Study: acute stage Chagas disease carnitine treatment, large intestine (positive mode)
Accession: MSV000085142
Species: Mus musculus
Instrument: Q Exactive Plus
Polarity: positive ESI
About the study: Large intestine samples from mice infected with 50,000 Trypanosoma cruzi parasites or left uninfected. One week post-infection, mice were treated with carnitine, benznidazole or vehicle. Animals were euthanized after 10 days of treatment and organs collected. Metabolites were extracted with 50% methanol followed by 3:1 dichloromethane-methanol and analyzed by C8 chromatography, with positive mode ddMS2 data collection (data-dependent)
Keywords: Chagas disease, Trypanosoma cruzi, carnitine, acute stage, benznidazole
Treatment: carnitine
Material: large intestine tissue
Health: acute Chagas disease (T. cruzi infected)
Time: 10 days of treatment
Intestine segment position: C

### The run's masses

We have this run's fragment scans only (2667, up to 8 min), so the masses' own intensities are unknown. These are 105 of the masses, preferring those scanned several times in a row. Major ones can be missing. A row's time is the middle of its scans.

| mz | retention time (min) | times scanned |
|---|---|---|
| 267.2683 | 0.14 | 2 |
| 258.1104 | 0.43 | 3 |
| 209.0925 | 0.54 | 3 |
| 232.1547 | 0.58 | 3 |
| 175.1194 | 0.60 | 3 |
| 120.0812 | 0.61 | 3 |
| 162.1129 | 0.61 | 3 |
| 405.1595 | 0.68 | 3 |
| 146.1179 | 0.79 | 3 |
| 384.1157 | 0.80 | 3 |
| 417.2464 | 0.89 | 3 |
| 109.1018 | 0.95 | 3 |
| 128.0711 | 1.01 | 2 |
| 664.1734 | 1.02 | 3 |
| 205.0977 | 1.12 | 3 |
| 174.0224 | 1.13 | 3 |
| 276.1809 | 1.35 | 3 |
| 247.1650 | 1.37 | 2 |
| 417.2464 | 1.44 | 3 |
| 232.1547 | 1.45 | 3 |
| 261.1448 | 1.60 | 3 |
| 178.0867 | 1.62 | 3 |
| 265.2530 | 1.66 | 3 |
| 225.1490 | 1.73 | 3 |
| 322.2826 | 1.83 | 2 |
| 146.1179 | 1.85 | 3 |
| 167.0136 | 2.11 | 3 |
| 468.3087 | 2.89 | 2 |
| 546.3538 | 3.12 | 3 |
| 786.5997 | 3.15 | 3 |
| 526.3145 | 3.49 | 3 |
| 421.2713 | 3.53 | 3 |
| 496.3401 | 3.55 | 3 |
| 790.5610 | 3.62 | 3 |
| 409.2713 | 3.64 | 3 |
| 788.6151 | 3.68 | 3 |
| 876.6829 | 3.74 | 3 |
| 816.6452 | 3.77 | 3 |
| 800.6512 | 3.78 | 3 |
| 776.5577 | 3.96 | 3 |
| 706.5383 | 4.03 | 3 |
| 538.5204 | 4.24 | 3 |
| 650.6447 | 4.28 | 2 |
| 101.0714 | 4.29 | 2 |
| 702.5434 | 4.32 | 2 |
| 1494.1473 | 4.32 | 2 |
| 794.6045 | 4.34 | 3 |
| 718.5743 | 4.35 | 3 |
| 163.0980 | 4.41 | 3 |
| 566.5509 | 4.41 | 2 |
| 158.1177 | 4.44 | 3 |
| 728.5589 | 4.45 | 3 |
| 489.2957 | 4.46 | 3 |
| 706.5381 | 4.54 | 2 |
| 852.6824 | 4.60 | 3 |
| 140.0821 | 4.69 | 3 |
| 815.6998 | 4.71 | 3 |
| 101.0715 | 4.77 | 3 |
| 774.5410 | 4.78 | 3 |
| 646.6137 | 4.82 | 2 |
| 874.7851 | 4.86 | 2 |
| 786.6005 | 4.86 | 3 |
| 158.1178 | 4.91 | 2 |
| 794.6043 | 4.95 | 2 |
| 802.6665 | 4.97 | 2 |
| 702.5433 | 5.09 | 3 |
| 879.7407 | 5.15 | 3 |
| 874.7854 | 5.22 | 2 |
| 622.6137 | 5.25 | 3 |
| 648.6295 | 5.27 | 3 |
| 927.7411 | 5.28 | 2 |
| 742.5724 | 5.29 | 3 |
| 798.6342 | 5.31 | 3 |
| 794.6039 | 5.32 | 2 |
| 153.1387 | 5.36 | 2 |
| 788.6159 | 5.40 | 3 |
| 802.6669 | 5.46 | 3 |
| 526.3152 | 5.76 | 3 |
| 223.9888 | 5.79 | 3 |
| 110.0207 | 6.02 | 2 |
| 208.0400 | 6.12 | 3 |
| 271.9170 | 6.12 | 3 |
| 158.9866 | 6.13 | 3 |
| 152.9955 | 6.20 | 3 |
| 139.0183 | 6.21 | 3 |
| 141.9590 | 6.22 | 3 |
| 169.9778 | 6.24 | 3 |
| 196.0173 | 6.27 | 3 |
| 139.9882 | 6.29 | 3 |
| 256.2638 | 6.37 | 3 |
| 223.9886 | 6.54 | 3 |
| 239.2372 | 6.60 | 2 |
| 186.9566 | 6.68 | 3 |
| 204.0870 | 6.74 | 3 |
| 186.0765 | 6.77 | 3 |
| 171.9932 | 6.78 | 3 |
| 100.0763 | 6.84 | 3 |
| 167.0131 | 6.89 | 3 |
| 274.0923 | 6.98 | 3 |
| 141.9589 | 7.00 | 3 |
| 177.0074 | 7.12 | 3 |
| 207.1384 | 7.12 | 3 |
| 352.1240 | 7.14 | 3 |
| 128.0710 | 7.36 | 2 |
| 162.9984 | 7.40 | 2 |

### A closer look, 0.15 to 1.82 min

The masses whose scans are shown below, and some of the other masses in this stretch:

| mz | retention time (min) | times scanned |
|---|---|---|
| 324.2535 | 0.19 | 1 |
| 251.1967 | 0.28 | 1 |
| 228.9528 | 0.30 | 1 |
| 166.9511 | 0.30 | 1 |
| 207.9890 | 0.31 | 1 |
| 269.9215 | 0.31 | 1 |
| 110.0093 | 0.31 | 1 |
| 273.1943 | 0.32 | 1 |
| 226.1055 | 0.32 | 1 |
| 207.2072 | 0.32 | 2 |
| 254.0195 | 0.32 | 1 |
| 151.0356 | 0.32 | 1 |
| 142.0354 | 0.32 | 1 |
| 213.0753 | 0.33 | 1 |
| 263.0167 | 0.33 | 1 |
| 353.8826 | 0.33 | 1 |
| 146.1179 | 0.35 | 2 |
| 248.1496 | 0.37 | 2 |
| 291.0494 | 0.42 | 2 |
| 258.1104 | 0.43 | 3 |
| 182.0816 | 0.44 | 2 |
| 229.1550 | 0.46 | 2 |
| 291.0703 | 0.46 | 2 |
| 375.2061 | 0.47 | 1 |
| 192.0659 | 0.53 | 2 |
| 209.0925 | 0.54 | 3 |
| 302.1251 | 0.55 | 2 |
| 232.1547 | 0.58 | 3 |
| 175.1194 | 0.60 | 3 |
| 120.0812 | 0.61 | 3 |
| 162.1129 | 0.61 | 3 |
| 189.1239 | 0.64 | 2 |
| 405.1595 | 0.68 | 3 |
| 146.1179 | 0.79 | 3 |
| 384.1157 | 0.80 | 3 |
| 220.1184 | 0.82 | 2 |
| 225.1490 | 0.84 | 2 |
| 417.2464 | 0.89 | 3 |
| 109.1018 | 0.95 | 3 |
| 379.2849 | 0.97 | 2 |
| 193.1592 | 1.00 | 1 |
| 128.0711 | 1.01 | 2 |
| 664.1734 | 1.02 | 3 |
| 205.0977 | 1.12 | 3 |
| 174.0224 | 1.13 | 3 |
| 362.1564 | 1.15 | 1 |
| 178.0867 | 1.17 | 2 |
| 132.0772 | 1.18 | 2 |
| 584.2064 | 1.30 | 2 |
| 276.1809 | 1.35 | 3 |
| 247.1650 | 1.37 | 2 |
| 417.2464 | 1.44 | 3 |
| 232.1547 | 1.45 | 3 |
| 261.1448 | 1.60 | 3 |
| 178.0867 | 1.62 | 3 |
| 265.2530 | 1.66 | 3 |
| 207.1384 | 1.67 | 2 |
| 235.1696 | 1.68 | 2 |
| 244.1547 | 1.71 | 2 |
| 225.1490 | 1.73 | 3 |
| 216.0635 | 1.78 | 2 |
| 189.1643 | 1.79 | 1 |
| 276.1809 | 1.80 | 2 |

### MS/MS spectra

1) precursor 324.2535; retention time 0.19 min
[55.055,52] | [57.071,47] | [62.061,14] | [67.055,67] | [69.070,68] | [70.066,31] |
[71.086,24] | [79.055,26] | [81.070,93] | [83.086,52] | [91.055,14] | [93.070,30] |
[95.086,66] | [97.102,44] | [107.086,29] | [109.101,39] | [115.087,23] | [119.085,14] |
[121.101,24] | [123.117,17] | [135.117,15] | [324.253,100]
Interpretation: Ion formula C19H34NO3+; adduct and structure open.
Peak formulas, by exact mass:
- 55.055 = C4H7+
- 57.071 = C4H9+
- 67.055 = C5H7+
- 69.070 = C5H9+
- 71.086 = C5H11+
- 79.055 = C6H7+
- 81.070 = C6H9+
- 83.086 = C6H11+
- 91.055 = C7H7+
- 93.070 = C7H9+
- 95.086 = C7H11+
- 97.102 = C7H13+
- 107.086 = C8H11+
- 109.101 = C8H13+
- 119.085 = C9H11+
- 121.101 = C9H13+
- 123.117 = C9H15+
- 135.117 = C10H15+
- 324.253 = C19H34NO3+ precursor

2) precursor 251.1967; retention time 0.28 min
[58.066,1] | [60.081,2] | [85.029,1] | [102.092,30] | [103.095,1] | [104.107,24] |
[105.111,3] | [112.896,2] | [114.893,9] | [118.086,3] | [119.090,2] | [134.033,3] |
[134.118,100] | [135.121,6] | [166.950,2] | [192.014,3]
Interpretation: Ion formula C11H27N2O4+; adduct and structure open. Class: Carboxylic acids and derivatives.
Peak formulas, by exact mass:
- 102.092 = C5H12NO+
- 104.107 = C5H14NO+
- 134.118 = C6H16NO2+
Ranked candidates for C11H23NO4 [M+NH4]+:
- tert-butyl N,N-bis(2-methoxyethyl)carbamate, COCCN(CCOC)C(=O)OC(C)(C)C (31%)
- not listed (69%)

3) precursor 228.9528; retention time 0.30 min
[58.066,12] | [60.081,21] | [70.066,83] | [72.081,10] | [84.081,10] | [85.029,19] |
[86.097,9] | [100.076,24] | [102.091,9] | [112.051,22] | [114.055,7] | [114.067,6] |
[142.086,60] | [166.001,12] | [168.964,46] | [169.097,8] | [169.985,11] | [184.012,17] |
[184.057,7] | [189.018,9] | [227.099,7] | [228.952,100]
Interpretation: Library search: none. Formula: undetermined.

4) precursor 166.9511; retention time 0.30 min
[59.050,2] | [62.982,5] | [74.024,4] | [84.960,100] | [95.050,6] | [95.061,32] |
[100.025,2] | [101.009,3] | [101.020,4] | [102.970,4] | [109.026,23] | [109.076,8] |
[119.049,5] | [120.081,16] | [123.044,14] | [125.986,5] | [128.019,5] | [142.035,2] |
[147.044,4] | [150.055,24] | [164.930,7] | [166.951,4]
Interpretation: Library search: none. Formula: undetermined.

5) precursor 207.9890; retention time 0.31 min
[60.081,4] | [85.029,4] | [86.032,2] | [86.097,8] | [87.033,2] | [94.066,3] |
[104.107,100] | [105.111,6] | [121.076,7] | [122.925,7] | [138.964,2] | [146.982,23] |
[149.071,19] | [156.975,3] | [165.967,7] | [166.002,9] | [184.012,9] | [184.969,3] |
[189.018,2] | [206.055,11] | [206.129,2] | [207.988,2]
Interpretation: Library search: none. Formula: undetermined.

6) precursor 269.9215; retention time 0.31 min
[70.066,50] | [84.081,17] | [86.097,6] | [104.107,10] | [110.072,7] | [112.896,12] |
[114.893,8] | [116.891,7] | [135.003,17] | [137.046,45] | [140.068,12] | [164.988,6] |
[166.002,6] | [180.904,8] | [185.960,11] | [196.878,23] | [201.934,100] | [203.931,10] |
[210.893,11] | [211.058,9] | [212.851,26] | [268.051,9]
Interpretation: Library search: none. Formula: undetermined.

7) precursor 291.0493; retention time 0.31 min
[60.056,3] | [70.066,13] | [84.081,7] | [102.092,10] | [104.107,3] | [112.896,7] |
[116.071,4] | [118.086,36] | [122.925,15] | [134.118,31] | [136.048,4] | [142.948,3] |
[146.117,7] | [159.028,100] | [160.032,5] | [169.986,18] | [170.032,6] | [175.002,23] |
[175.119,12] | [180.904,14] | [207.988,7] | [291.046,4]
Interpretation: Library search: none. Formula: undetermined. Fragments with one fitting formula: 84.081 C5H10N+, 70.066 C4H8N+.

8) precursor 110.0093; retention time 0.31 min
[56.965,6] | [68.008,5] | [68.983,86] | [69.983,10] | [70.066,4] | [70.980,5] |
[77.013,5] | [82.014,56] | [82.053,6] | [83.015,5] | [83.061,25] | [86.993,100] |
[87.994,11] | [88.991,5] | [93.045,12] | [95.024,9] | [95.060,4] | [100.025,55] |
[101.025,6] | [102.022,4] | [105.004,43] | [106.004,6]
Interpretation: Likely magnesium adduct ion: MgC3H4NO2+.

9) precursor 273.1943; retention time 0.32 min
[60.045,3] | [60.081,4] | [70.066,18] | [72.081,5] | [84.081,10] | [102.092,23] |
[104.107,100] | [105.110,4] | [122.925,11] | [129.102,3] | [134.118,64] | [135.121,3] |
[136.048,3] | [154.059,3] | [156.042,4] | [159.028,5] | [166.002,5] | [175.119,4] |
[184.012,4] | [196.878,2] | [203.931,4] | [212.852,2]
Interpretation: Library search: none. Formula: undetermined. Fragments with one fitting formula: 104.107 C5H14NO+, 102.092 C5H12NO+, 84.081 C5H10N+, 72.081 C4H10N+, 70.066 C4H8N+. Commonly read as 104.107 (choline), 70.066 (proline immonium), though other structures fit.

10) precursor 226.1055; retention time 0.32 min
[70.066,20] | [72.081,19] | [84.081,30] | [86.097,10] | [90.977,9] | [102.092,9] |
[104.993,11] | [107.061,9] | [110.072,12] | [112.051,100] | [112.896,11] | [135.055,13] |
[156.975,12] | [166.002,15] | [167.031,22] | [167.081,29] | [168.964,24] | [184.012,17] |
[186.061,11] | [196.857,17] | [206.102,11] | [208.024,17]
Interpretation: Tentatively Acetylcarnitine, CC(=O)OC(CC(=O)O)C[N+](C)(C)C (C9H17NO4, [M+Na]+).

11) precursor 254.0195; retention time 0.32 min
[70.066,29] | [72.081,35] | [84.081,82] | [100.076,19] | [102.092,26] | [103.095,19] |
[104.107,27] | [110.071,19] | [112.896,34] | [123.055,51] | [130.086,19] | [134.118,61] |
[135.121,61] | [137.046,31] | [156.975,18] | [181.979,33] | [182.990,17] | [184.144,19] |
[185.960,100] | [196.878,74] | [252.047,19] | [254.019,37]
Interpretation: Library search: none. Formula: undetermined.

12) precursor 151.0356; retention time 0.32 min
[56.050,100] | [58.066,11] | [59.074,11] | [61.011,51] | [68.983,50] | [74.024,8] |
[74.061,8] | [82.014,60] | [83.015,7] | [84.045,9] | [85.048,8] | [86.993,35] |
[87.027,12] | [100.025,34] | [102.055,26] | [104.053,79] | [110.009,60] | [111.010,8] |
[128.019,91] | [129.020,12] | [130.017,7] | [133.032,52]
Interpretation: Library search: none. Formula: undetermined. Fragments with one fitting formula: 84.045 C4H6NO+, 74.024 C2H4NO2+.

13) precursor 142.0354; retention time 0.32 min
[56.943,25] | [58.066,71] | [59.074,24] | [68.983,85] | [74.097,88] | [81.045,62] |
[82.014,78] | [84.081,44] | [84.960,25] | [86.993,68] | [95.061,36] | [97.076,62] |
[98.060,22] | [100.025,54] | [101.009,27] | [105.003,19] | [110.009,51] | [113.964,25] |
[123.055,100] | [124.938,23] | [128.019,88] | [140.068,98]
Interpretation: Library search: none. Formula: undetermined. Neutral losses: CH4O to 110.009, C2H2O to 100.025, C2H4O2 to 82.014.

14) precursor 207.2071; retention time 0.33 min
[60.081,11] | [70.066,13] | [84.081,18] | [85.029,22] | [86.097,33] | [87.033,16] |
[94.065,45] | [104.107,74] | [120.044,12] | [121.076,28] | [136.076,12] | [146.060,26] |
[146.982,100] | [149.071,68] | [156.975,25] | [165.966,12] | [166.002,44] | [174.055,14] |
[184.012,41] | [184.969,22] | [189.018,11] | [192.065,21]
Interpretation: The ion at 104.107 would be the monomer if this is a proton-bound dimer. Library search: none. Formula: undetermined. Fragments with one fitting formula: 104.107 C5H14NO+, 60.081 C3H10N+. Commonly read as 104.107 (choline), though other structures fit.

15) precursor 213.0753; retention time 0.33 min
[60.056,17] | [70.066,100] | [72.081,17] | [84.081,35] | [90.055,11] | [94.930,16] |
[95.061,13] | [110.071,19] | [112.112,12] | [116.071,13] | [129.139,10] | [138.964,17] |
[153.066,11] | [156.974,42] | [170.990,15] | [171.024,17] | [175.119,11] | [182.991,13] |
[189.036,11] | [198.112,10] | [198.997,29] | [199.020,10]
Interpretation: Tentatively Arginine, NC(N)=NCCCC(N)C(=O)O (C6H14N4O2, [M+K]+). This ion alone may not settle the call.
Peak formulas, by exact mass:
- 70.066 = C4H8N+
- 72.081 = C4H10N+
- 84.081 = C5H10N+
- 90.055 = C3H8NO2+
- 95.061 = C5H7N2+
- 110.071 = C5H8N3+
- 116.071 = C5H10NO2+ (loss of CH4KN3)

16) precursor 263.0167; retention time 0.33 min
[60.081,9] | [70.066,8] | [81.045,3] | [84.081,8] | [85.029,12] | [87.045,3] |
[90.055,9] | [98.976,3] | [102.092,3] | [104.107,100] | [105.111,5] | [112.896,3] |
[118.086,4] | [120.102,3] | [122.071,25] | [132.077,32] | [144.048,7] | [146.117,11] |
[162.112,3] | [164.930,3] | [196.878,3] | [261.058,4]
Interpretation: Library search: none. Formula: undetermined. Fragments with one fitting formula: 85.029 C4H5O2+, 60.081 C3H10N+.

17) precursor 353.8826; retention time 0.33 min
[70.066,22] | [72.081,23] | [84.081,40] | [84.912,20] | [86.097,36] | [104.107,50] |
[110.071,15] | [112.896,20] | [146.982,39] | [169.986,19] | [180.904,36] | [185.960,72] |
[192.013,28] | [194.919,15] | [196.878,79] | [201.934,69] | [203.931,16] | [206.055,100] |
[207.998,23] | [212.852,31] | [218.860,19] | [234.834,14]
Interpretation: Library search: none. Formula: undetermined. Fragments with one fitting formula: 110.071 C5H8N3+, 104.107 C5H14NO+, 86.097 C5H12N+, 84.081 C5H10N+, 72.081 C4H10N+, 70.066 C4H8N+. Commonly read as 104.107 (choline), 86.097 (leucine or isoleucine immonium), 84.081 (lysine or pipecolate immonium), though other structures fit.

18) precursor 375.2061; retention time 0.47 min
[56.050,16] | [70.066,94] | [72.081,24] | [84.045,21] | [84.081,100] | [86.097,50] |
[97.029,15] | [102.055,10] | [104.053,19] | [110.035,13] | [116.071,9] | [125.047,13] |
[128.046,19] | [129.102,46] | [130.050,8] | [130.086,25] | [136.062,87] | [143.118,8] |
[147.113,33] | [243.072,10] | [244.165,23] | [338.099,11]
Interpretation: Likely formula C16H30N4O4S ([M+H]+, ion C16H31N4O4S+). Class: Carboxylic acids and derivatives.
Peak formulas, by exact mass:
- 56.050 = C3H6N+
- 70.066 = C4H8N+
- 72.081 = C4H10N+
- 84.045 = C4H6NO+
- 84.081 = C5H10N+
- 86.097 = C5H12N+
- 97.029 = C5H5O2+
- 102.055 = C4H8NO2+
- 104.053 = C4H10NS+
- 110.035 = C4H4N3O+
- 116.071 = C5H10NO2+
- 125.047 = C6H7NO2+•
- 128.046 = C4H6N3O2+
- 129.102 = C6H13N2O+
- 130.050 = C5H8NO3+
- 130.086 = C6H12NO2+
- 143.118 = C7H15N2O+
- 147.113 = C6H15N2O2+
- 244.165 = C11H22N3O3+
Ranked candidates for C16H30N4O4S [M+H]+:
- Met-Lys-Pro, CSCCC(N)C(=O)NC(CCCCN)C(=O)N1CCCC1C(=O)O (43%)
- not listed (57%)

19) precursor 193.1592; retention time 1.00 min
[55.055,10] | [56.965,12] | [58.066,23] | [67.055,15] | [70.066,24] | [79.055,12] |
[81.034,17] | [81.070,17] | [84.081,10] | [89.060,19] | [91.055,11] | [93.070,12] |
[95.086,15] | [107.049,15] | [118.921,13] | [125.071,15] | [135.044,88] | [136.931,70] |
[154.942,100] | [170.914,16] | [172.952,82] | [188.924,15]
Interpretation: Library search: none. Formula: undetermined. Fragments with one fitting formula: 107.049 C7H7O+, 95.086 C7H11+, 93.070 C7H9+, 91.055 C7H7+, 81.070 C6H9+, 81.034 C5H5O+, 79.055 C6H7+, 67.055 C5H7+, 55.055 C4H7+.

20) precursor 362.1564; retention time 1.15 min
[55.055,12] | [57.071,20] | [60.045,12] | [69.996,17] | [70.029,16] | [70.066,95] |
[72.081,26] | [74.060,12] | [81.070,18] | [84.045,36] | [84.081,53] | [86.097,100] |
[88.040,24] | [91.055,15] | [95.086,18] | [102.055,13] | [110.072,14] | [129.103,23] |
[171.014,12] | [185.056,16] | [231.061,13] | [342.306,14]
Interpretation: Likely formula C14H23N3O8 ([M+H]+, ion C14H24N3O8+).
Peak formulas, by exact mass:
- 55.055 = C4H7+
- 57.071 = C4H9+
- 60.045 = C2H6NO+
- 70.029 = C3H4NO+
- 70.066 = C4H8N+
- 72.081 = C4H10N+
- 74.060 = C3H8NO+
- 81.070 = C6H9+
- 84.045 = C4H6NO+
- 84.081 = C5H10N+
- 86.097 = C5H12N+
- 88.040 = C3H6NO2+
- 91.055 = C7H7+
- 95.086 = C7H11+
- 102.055 = C4H8NO2+
- 110.072 = C5H8N3+
- 129.103 = C6H13N2O+
- 185.056 = C7H9N2O4+
- 231.061 = C8H11N2O6+
Ranked candidates for C14H23N3O8 [M+H]+:
- Asp-Asp-Ile, CCC(C)C(NC(=O)C(CC(=O)O)NC(=O)C(N)CC(=O)O)C(=O)O (8%)
- Asp-Asp-Leu, CC(C)CC(NC(=O)C(CC(=O)O)NC(=O)C(N)CC(=O)O)C(=O)O (6%)
- not listed (86%)

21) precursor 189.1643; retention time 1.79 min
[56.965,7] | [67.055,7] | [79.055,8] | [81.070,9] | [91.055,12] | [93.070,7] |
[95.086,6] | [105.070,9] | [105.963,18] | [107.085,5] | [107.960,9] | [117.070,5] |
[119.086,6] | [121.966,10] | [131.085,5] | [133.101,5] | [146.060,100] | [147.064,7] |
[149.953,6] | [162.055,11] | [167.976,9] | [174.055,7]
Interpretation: Ion formula probably C14H21+. This spectrum alone may not be enough to confirm it. Some main peaks are unassigned, so the spectrum may be mixed.

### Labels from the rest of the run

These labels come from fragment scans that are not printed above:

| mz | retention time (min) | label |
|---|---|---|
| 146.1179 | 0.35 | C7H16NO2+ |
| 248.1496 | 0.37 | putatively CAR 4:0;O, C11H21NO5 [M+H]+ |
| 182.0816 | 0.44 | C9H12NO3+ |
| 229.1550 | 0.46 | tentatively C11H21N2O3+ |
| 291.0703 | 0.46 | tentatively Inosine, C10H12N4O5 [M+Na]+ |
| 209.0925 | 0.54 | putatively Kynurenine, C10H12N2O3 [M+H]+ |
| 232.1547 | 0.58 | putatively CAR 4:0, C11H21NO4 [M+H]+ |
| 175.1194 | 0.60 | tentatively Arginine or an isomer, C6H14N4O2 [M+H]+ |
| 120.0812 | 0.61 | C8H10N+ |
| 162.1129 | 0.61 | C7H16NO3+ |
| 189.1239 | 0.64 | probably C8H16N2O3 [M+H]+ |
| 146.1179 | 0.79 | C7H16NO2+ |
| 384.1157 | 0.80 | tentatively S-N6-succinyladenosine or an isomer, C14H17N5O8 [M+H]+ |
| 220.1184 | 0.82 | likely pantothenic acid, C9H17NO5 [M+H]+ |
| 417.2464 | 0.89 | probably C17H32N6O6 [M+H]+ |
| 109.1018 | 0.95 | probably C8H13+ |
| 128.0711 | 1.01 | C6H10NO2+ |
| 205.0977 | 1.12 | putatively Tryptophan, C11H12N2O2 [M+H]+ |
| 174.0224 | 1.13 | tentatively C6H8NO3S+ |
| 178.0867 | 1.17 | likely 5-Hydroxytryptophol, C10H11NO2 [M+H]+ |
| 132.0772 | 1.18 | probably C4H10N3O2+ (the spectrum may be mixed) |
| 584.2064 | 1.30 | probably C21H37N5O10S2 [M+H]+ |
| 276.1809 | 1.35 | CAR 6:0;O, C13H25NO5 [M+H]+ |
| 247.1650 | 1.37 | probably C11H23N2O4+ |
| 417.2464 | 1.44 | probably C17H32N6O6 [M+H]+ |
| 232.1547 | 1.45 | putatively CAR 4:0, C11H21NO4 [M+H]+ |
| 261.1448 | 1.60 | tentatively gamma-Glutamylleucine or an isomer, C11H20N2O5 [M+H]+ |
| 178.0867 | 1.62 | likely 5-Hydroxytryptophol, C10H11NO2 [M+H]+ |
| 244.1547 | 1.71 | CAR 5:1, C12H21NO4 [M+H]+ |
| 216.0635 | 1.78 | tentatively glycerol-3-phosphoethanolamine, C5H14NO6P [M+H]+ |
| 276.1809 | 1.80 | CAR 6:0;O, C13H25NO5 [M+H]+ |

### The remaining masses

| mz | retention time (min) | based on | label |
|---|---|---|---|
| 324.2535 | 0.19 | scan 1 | C19H34NO3+ |
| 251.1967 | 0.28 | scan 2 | C11H27N2O4+ |
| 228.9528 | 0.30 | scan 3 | no label |
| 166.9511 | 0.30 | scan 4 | no label |
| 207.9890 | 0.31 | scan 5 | no label |
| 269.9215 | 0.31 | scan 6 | no label |
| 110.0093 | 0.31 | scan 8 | probably a magnesium adduct ion |
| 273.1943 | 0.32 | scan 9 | no label |
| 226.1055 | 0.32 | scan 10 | tentatively Acetylcarnitine, C9H17NO4 [M+Na]+ |
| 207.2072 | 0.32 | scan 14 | no label |
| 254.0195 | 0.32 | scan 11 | no label |
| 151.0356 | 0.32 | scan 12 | no label |
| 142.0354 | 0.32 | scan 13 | no label |
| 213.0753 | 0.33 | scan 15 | tentatively Arginine, C6H14N4O2 [M+K]+ |
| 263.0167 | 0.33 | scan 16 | no label |
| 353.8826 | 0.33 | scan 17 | no label |
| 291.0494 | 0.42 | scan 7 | no label |
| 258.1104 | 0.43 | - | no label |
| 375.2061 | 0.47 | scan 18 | probably C16H30N4O4S [M+H]+ |
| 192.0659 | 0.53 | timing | probably [M+H-NH3]+ of the molecule that gives 209.0925 (putatively Kynurenine) |
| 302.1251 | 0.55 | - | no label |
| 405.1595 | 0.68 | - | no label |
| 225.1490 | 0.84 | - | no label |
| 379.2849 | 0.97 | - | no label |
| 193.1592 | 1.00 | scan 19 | no label |
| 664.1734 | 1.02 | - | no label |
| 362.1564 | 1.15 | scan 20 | probably C14H23N3O8 [M+H]+ |
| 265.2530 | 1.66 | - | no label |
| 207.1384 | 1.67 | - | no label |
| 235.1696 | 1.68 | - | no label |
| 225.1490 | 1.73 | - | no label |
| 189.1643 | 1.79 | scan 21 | tentatively C14H21+ (the spectrum may be mixed) |

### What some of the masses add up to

- At 0.54 min, 2 masses probably come from one molecule, putatively Kynurenine (C10H12N2O3): 209.0925 [M+H]+ and 192.0659 [M+H-NH3]+.